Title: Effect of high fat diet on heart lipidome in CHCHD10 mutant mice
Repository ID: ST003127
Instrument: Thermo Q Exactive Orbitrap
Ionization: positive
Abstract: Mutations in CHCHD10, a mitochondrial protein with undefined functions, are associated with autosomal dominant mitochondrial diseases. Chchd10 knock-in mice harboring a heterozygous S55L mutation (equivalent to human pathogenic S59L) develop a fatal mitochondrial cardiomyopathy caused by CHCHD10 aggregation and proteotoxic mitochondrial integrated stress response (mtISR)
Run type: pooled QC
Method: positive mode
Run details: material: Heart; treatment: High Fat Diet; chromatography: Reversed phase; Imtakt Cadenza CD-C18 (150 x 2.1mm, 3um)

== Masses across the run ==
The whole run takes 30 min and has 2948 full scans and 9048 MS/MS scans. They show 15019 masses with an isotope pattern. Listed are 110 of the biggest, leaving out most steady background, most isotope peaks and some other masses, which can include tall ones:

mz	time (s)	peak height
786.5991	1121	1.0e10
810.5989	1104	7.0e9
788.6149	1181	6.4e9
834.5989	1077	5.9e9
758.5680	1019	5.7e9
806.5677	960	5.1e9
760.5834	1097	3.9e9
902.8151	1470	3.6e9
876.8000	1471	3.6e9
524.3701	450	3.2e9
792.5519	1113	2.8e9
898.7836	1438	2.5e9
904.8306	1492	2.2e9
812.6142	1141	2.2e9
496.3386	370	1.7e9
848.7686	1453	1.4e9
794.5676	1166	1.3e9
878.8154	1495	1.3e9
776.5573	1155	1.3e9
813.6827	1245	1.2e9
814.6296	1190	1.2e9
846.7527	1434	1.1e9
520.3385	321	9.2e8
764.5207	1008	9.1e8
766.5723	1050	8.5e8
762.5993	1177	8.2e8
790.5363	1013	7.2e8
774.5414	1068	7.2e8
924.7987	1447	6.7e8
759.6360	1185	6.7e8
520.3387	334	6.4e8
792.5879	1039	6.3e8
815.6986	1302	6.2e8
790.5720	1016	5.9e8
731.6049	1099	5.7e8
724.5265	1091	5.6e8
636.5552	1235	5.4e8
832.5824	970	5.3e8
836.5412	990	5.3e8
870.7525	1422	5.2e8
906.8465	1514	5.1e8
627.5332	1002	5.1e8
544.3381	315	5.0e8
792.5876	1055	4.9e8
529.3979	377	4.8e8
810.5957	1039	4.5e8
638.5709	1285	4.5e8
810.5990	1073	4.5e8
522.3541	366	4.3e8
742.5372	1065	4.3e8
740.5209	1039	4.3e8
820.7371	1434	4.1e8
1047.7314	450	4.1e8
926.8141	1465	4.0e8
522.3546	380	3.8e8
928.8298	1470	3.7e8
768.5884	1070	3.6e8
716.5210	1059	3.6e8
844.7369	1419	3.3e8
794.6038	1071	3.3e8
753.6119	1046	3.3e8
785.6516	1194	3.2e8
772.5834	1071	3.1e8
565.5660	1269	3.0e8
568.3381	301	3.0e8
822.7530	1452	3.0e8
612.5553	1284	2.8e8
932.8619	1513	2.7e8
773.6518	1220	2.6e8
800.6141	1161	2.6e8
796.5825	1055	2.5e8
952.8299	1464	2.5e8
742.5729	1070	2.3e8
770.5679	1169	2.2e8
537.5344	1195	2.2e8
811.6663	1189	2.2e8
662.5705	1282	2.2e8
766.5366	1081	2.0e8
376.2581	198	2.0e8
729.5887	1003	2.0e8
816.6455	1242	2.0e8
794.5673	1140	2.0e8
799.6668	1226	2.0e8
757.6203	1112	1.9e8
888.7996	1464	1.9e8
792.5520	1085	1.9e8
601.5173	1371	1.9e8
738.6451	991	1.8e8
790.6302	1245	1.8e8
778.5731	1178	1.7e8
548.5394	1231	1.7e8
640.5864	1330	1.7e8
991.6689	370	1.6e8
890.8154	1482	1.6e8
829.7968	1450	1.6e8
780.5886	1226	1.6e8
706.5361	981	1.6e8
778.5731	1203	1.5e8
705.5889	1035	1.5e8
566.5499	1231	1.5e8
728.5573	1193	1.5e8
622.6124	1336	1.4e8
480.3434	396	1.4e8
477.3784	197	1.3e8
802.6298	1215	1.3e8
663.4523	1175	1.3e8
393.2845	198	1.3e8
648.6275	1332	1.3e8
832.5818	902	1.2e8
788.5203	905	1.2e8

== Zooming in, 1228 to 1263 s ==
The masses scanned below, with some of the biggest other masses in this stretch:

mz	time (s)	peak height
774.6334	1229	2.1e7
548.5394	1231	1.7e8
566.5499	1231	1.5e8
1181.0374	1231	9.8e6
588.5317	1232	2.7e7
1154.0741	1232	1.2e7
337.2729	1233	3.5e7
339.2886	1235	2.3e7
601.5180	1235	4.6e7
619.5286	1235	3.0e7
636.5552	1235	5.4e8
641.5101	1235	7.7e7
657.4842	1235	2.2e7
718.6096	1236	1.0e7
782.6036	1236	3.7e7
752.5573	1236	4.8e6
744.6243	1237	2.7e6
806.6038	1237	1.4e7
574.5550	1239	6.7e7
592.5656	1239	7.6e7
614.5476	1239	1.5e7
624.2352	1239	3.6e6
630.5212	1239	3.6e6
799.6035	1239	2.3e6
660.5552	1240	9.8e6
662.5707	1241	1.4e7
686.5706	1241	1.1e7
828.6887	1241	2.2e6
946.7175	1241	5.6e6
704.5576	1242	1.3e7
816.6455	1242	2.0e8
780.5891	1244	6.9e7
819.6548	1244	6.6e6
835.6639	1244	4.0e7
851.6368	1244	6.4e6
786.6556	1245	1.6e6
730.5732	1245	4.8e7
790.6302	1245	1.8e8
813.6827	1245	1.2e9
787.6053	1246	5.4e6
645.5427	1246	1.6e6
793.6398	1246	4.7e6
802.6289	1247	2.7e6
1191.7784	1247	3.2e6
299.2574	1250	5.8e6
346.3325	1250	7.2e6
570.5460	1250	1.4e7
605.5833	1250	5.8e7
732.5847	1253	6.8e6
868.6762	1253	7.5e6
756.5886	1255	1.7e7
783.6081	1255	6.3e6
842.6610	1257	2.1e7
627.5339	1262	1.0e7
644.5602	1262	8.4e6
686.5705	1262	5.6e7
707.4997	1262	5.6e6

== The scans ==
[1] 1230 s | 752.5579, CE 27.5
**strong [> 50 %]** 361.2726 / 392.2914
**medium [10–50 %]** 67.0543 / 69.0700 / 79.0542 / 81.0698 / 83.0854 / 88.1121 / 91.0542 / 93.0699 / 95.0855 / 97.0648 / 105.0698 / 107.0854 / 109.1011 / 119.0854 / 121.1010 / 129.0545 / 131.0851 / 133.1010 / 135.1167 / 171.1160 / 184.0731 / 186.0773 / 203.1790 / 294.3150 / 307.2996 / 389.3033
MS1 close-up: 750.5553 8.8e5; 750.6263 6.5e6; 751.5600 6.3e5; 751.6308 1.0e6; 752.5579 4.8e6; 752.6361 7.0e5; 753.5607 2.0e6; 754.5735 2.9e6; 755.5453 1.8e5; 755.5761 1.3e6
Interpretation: Composition C43H79NO7P+; not identified further.
Peak formulas, by exact mass:
  67.0543 C5H7+
  69.0700 C5H9+
  79.0542 C6H7+
  81.0698 C6H9+
  83.0854 C6H11+
  88.1121 C5H14N+
  91.0542 C7H7+
  93.0699 C7H9+
  95.0855 C7H11+
  97.0648 C6H9O+
  105.0698 C8H9+
  107.0854 C8H11+
  109.1011 C8H13+
  119.0854 C9H11+
  121.1010 C9H13+
  129.0545 C6H9O3+
  131.0851 C10H11+
  133.1010 C10H13+
  135.1167 C10H15+
  171.1160 C13H15+
  203.1790 C15H23+
  294.3150 C20H40N+
  307.2996 C21H39O+
  361.2726 C23H37O3+
  389.3033 C25H41O3+
  392.2914 C20H43NO4P+

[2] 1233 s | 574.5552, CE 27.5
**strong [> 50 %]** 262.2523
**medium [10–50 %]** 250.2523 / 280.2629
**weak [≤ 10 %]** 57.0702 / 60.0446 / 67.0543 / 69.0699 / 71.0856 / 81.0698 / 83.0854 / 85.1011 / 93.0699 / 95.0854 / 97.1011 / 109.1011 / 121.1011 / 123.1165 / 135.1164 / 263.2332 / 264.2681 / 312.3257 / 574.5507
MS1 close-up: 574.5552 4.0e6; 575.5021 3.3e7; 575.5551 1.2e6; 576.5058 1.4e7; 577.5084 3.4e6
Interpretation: Composition C38H72NO2+; not identified further. Likely class: Fatty Acyls.
Peak formulas, by exact mass:
  81.0698 C6H9+
  95.0854 C7H11+
  250.2523 C17H32N+
  262.2523 C18H32N+
  264.2681 C18H34N+
  280.2629 C18H34NO+
  574.5507 C38H72NO2+ precursor

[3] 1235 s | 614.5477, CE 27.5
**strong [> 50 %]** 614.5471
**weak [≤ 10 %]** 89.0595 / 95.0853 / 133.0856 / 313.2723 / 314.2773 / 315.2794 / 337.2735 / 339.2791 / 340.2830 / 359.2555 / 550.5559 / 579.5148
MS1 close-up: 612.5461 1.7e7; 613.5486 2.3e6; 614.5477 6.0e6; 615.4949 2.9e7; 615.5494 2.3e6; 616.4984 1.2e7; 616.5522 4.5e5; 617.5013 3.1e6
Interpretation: A weak lead: Cer 38:2;O2, C38H73NO3, [M+Na]+. This ion alone may not settle the call.
Peak formulas, by exact mass:
  95.0853 C7H11+
  313.2723 C19H37O3+
  337.2735 C21H37O3+
  359.2555 C21H36NaO3+
  550.5559 C36H72NO2+ (C2HNaO lost)
  614.5471 C38H73NNaO3+ precursor

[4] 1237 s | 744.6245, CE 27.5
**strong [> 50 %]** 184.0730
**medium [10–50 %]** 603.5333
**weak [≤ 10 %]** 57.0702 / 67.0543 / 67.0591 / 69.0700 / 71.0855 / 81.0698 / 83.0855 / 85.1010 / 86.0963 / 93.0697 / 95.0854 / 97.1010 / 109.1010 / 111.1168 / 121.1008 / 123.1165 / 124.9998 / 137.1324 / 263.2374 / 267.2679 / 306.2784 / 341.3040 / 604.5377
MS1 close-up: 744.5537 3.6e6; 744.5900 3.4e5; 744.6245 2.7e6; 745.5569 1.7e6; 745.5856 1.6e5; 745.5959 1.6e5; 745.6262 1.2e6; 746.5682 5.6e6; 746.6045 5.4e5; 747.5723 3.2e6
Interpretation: Tentative composition C43H87NO6P+. The spectrum may be mixed.
Peak formulas, by exact mass:
  71.0855 C5H11+
  81.0698 C6H9+
  95.0854 C7H11+
  109.1010 C8H13+
Chance of each structure for C43H87NO6P [M]+:
  12% CCCCCCCCCCCCCCCCCC(=O)C(COP(=O)(O)OCC[N+](C)(C)C)C(=O)CCCCCCCCCCCCCCCCC
  88% not listed

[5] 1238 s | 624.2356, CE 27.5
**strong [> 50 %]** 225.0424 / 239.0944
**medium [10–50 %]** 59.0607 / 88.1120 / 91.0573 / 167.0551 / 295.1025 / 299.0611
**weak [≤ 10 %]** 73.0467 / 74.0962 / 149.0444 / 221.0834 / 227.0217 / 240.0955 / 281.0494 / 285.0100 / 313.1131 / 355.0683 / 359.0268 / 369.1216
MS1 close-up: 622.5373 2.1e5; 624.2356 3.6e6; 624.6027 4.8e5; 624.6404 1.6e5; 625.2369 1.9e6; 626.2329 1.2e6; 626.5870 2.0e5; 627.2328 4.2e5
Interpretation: Likely siloxane background ion.

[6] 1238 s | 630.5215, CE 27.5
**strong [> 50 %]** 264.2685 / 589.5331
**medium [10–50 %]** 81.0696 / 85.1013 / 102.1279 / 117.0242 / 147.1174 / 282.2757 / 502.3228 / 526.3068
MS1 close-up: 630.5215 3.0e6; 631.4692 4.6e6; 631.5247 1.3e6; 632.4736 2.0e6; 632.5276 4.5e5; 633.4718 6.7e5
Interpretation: Elutes with scan 3, and the two masses fit one molecule, C38H73NO3, as [M+Na]+ there and [M+K]+ here. That would make the ion C38H73KNO3+.
Peak formulas, by exact mass:
  81.0696 C6H9+
  85.1013 C6H13+
  102.1279 C6H16N+
  147.1174 C11H15+
  264.2685 C18H34N+

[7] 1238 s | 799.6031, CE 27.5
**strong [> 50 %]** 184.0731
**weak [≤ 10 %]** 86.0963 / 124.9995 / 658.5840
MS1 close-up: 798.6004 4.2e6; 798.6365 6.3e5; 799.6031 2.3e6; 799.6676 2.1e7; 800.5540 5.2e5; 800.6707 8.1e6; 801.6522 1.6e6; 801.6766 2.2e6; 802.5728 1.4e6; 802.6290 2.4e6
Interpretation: Composition C45H85NO8P+; not identified further. Likely class: Glycerophospholipids. What was isolated is the M+1 isotope of that ion. The spectrum may be mixed.

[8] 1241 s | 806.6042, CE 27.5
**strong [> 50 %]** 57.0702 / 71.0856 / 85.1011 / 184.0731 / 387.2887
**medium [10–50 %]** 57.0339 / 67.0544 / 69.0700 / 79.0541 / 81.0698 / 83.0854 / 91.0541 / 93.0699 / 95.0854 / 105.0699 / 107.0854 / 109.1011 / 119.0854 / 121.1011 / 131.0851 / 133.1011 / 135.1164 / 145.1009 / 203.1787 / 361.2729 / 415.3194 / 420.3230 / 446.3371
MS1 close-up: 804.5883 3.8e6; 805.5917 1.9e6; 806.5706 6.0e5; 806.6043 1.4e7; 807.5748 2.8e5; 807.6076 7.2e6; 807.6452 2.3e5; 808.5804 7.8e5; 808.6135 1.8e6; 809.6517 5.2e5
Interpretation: Tentative composition C47H85NO7P+.
Peak formulas, by exact mass:
  57.0339 C3H5O+
  57.0702 C4H9+
  67.0544 C5H7+
  69.0700 C5H9+
  71.0856 C5H11+
  79.0541 C6H7+
  81.0698 C6H9+
  83.0854 C6H11+
  85.1011 C6H13+
  91.0541 C7H7+
  93.0699 C7H9+
  95.0854 C7H11+
  105.0699 C8H9+
  107.0854 C8H11+
  109.1011 C8H13+
  119.0854 C9H11+
  121.1011 C9H13+
  131.0851 C10H11+
  133.1011 C10H13+
  135.1164 C10H15+
  145.1009 C11H13+
  203.1787 C15H23+
  361.2729 C23H37O3+
  387.2887 C25H39O3+
  415.3194 C27H43O3+
  420.3230 C22H47NO4P+
  446.3371 C24H49NO4P+

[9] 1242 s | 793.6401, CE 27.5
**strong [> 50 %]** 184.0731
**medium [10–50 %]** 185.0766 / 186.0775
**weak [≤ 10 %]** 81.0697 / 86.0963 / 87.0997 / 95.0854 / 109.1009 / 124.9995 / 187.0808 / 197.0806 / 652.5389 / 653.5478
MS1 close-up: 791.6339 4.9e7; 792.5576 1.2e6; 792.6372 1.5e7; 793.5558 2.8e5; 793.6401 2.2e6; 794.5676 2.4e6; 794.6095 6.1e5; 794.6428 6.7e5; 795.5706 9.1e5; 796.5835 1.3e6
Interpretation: Likely formula C43H86NO8P ([M+NH4]+, ion C43H90N2O8P+).
Peak formulas, by exact mass:
  86.0963 C5H12N+
  197.0806 C10H13O4+

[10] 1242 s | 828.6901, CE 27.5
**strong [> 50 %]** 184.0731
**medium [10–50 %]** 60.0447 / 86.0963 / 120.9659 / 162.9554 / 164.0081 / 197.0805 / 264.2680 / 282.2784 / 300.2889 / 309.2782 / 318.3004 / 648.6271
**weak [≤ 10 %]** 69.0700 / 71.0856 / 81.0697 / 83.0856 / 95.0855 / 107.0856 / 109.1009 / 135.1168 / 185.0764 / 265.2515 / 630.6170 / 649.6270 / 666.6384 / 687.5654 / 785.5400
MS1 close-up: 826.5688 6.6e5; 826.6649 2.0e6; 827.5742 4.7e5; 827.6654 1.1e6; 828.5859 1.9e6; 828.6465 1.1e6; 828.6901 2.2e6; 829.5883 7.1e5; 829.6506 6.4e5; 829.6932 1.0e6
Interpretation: Neutral losses: C6H12O6 to 648.6271. Fragments with one fitting formula: 109.1009 C8H13+, 95.0855 C7H11+, 86.0963 C5H12N+, 81.0697 C6H9+, 60.0447 C2H6NO+. No confident formula. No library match. The spectrum may be mixed.

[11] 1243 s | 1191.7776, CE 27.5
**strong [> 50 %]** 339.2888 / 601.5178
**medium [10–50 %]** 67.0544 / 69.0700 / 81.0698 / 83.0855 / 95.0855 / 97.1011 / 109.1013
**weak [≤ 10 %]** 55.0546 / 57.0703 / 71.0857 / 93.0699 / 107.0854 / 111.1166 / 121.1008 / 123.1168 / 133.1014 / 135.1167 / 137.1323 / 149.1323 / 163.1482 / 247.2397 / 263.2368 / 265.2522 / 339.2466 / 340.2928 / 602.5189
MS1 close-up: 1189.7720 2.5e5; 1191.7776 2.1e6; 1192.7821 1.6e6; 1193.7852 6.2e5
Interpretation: [M+H]+ of C63H116O16P2; a weak lead is CCCCCC=CCC=CCCCCCCCC(=O)OC(COC(=O)CCCCCCCC=CCCCCCCCC)COP(=O)(O)OCC(O)COP(=O)(O)OCC(O)COC(=O)CCCCCCCC=CCCCCCCCC or something close to it.
Peak formulas, by exact mass:
  55.0546 C4H7+
  67.0544 C5H7+
  69.0700 C5H9+
  81.0698 C6H9+
  83.0855 C6H11+
  93.0699 C7H9+
  95.0855 C7H11+
  97.1011 C7H13+
  107.0854 C8H11+
  109.1013 C8H13+
  111.1166 C8H15+
  121.1008 C9H13+
  123.1168 C9H15+
  135.1167 C10H15+
  149.1323 C11H17+
  265.2522 C18H33O+
  339.2888 C21H39O3+

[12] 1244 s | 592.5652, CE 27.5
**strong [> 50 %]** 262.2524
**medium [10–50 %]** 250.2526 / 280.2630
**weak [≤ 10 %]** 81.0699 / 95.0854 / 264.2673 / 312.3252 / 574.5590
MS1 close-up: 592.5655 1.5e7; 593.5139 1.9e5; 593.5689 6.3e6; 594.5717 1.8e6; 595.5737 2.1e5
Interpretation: Elutes with scan 3, and the two masses fit one molecule, C38H73NO3, as [M+Na]+ there and [M+H]+ here. Probably Cer 38:2;O2, C38H73NO3, as [M+H]+.
Peak formulas, by exact mass:
  250.2526 C17H32N+
  262.2524 C18H32N+
  280.2630 C18H34NO+

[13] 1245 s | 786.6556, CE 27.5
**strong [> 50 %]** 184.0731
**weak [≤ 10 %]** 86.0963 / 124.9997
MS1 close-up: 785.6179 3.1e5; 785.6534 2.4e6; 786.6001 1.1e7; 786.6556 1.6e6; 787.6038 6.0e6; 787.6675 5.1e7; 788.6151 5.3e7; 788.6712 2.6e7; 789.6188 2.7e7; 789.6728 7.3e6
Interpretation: Probably SM 40:2;O2, C45H89N2O6P, as [M+H]+. What was isolated is the M+1 isotope of that ion. The spectrum may be mixed.

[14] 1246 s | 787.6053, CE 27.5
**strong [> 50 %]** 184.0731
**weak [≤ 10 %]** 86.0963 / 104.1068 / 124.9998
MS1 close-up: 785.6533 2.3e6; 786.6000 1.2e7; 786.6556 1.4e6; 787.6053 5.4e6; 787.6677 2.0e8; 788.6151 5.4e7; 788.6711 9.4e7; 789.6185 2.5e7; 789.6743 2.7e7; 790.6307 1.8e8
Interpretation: Tentative composition C44H85NO8P+. What was isolated is the M+1 isotope of that ion. The spectrum may be mixed.

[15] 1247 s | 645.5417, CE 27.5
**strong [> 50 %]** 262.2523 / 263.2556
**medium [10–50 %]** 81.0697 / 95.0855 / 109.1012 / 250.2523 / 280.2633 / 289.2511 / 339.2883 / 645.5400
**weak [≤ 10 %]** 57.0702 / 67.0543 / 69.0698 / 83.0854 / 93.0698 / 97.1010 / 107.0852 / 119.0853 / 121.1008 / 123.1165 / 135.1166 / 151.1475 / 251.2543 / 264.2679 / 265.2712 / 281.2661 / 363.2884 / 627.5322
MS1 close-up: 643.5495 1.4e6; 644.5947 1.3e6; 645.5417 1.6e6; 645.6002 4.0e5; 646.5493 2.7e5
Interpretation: Composition C41H73O5+; not identified further. A better scan would help confirm this. Much of the strong signal is not assigned to this ion.

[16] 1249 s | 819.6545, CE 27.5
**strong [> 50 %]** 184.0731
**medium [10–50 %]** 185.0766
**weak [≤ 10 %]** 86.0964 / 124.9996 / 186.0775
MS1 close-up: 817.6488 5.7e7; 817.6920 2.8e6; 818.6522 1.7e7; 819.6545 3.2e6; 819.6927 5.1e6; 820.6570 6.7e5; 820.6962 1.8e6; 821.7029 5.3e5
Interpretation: Likely formula C45H88NO8P ([M+NH4]+, ion C45H92N2O8P+). The spectrum may be mixed.

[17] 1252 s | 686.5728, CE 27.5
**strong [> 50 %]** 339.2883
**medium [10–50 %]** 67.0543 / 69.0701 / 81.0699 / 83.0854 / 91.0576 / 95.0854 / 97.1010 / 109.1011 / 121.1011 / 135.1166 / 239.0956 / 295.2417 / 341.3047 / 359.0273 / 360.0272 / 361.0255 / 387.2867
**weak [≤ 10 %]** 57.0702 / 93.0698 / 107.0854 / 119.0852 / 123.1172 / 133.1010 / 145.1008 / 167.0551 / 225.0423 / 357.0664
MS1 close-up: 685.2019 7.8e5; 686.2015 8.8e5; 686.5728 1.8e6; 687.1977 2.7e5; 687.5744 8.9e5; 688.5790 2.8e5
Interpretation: Tentative composition C43H76NO5+.
Peak formulas, by exact mass:
  57.0702 C4H9+
  67.0543 C5H7+
  69.0701 C5H9+
  81.0699 C6H9+
  83.0854 C6H11+
  93.0698 C7H9+
  95.0854 C7H11+
  97.1010 C7H13+
  107.0854 C8H11+
  109.1011 C8H13+
  119.0852 C9H11+
  121.1011 C9H13+
  123.1172 C9H15+
  133.1010 C10H13+
  135.1166 C10H15+
  145.1008 C11H13+
  295.2417 C22H31+
  339.2883 C21H39O3+
  341.3047 C21H41O3+

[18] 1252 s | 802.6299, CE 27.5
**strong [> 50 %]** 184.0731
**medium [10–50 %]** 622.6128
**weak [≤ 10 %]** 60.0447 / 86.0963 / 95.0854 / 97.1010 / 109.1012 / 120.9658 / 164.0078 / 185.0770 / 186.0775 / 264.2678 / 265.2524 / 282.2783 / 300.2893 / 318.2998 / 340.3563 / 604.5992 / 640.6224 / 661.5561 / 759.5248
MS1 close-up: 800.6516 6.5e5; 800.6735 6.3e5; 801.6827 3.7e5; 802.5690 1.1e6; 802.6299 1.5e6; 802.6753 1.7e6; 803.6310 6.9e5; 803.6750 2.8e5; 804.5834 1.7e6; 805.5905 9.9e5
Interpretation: Likely formula C45H88NO8P ([M+H]+, ion C45H89NO8P+).
Peak formulas, by exact mass:
  60.0447 C2H6NO+
  264.2678 C18H34N+
  282.2783 C18H36NO+
  300.2893 C18H38NO2+
  622.6128 C40H80NO3+

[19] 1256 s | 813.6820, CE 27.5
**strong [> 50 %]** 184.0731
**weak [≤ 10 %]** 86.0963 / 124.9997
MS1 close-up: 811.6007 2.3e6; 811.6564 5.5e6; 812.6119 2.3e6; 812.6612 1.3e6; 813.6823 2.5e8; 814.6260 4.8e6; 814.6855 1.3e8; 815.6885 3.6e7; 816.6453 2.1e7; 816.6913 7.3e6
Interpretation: Likely formula C47H93N2O6P ([M+H]+, ion C47H94N2O6P+). Likely class: Sphingolipids.

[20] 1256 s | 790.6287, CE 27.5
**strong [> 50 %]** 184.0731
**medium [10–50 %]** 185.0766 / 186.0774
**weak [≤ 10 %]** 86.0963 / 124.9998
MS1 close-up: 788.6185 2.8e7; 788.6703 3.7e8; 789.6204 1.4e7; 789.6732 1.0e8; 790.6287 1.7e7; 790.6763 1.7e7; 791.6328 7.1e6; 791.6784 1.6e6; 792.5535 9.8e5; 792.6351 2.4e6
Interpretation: Composition C44H89NO8P+; not identified further.
Peak formulas, by exact mass:
  86.0963 C5H12N+

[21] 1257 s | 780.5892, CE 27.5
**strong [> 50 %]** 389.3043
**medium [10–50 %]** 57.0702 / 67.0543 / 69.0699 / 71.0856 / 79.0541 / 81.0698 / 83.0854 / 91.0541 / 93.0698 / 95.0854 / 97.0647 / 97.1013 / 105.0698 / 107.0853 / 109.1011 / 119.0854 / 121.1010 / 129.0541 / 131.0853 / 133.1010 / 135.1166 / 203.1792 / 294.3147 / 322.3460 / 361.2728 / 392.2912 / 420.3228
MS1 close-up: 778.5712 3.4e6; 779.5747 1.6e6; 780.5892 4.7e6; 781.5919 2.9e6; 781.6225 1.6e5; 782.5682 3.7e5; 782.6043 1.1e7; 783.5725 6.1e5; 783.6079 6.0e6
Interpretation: Composition C45H83NO7P+; not identified further.
Peak formulas, by exact mass:
  57.0702 C4H9+
  67.0543 C5H7+
  69.0699 C5H9+
  71.0856 C5H11+
  79.0541 C6H7+
  81.0698 C6H9+
  83.0854 C6H11+
  91.0541 C7H7+
  93.0698 C7H9+
  95.0854 C7H11+
  97.0647 C6H9O+
  97.1013 C7H13+
  105.0698 C8H9+
  107.0853 C8H11+
  109.1011 C8H13+
  119.0854 C9H11+
  121.1010 C9H13+
  129.0541 C6H9O3+
  131.0853 C10H11+
  133.1010 C10H13+
  135.1166 C10H15+
  203.1792 C15H23+
  294.3147 C20H40N+
  322.3460 C22H44N+
  361.2728 C23H37O3+
  389.3043 C25H41O3+
  392.2912 C20H43NO4P+
  420.3228 C22H47NO4P+

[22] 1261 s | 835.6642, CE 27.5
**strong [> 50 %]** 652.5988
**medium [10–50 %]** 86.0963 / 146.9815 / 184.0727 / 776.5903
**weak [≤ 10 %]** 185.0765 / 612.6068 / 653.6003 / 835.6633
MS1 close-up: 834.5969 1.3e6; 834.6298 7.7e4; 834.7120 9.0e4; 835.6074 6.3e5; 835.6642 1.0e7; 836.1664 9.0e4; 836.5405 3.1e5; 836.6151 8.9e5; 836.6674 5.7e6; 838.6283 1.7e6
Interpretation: Comes out with scan 19, and the two masses fit one molecule, C47H93N2O6P, as [M+H]+ there and [M+Na]+ here. [M+Na]+ of SM 42:2;O2, C47H93N2O6P.
Peak formulas, by exact mass:
  86.0963 C5H12N+
  146.9815 C2H5NaO4P+
  652.5988 C42H79NNaO2+
  776.5903 C44H84NNaO6P+ (C3H9N lost)
  835.6633 C47H93N2NaO6P+ precursor

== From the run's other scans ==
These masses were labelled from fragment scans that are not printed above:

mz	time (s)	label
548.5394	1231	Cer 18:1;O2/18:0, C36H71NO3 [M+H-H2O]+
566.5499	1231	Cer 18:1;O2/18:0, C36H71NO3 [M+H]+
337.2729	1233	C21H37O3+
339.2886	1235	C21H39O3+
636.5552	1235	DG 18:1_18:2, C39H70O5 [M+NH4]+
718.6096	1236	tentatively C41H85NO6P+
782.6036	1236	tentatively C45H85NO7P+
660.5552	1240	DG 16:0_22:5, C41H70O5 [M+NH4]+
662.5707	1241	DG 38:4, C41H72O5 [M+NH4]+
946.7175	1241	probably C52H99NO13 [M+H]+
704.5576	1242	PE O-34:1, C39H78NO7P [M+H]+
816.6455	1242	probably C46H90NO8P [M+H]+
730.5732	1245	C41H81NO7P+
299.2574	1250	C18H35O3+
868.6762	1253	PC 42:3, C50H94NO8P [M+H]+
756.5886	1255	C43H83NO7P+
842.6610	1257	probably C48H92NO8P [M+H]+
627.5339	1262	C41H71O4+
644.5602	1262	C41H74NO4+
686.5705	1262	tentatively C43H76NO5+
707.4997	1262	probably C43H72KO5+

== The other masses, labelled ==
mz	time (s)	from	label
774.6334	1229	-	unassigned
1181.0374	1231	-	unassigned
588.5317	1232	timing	probably [M+Na]+ of the molecule that gives 566.5499 (Cer 18:1;O2/18:0)
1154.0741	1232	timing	probably [2M+Na]+ of the molecule that gives 566.5499 (Cer 18:1;O2/18:0)
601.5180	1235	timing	probably [M+H-H2O]+ of the molecule that gives 636.5552 (DG 18:1_18:2)
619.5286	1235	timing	probably [M+H]+ of the molecule that gives 636.5552 (DG 18:1_18:2)
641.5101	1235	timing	probably [M+Na]+ of the molecule that gives 636.5552 (DG 18:1_18:2)
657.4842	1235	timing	probably [M+K]+ of the molecule that gives 636.5552 (DG 18:1_18:2)
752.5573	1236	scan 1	C43H79NO7P+
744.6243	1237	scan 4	tentatively C43H87NO6P+ (the spectrum may be mixed)
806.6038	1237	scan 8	tentatively C47H85NO7P+
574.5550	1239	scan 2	C38H72NO2+
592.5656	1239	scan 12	likely Cer 38:2;O2, C38H73NO3 [M+H]+
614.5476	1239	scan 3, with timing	probably [M+Na]+ of the molecule that gives 592.5656 (likely Cer 38:2;O2)
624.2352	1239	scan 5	probably a siloxane background ion
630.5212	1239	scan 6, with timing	probably [M+K]+ of the molecule that gives 592.5656 (likely Cer 38:2;O2)
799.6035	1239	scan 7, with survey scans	probably an isotope peak of 798.5992
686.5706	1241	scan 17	tentatively C43H76NO5+
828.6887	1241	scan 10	unassigned
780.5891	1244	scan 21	C45H83NO7P+
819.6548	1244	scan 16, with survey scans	probably an isotope peak of 816.6455, and not the ion that its scan alone suggests
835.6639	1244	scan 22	SM 42:2;O2, C47H93N2O6P [M+Na]+
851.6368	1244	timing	probably [M+K]+ of the molecule that gives 835.6639 (SM 42:2;O2)
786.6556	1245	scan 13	perhaps an isotope peak of C45H90N2O6P+
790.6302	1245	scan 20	C44H89NO8P+
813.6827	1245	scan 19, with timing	probably [M+H]+ of the molecule that gives 835.6639 (SM 42:2;O2)
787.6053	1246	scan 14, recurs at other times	perhaps an isotope peak of C44H85NO8P+ (perhaps background, or a peak's tail)
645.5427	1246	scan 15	probably C41H73O5+ (the spectrum may be mixed)
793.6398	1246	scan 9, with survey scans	probably an isotope peak of 790.6302, and not the ion that its scan alone suggests
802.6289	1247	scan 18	probably C45H88NO8P [M+H]+
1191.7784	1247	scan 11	tentatively CCCCCC=CCC=CCCCCCCCC(=O)OC(COC(=O)CCCCCCCC=CCCCCCCCC)COP(=O)(O)OCC(O)COP(=O)(O)OCC(O)COC(=O)CCCCCCCC=CCCCCCCCC or an isomer, C63H116O16P2 [M+H]+
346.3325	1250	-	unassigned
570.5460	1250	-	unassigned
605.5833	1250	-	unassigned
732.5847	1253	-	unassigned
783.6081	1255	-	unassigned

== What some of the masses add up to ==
- At 1231 s, 3 masses probably come from one molecule, Cer 18:1;O2/18:0 (C36H71NO3): 566.5499 [M+H]+, 588.5317 [M+Na]+ and 1154.0741 [2M+Na]+.
- At 1235 s, 5 masses probably come from one molecule, DG 18:1_18:2 (C39H70O5): 636.5552 [M+NH4]+, 619.5286 [M+H]+, 641.5101 [M+Na]+, 657.4842 [M+K]+ and 601.5180 [M+H-H2O]+.
- At 1239 s, 3 masses probably come from one molecule, likely Cer 38:2;O2 (C38H73NO3): 592.5656 [M+H]+, 614.5476 [M+Na]+ and 630.5212 [M+K]+.
- At 1244 s, 3 masses probably come from one molecule, SM 42:2;O2 (C47H93N2O6P): 835.6639 [M+Na]+, 813.6827 [M+H]+ and 851.6368 [M+K]+.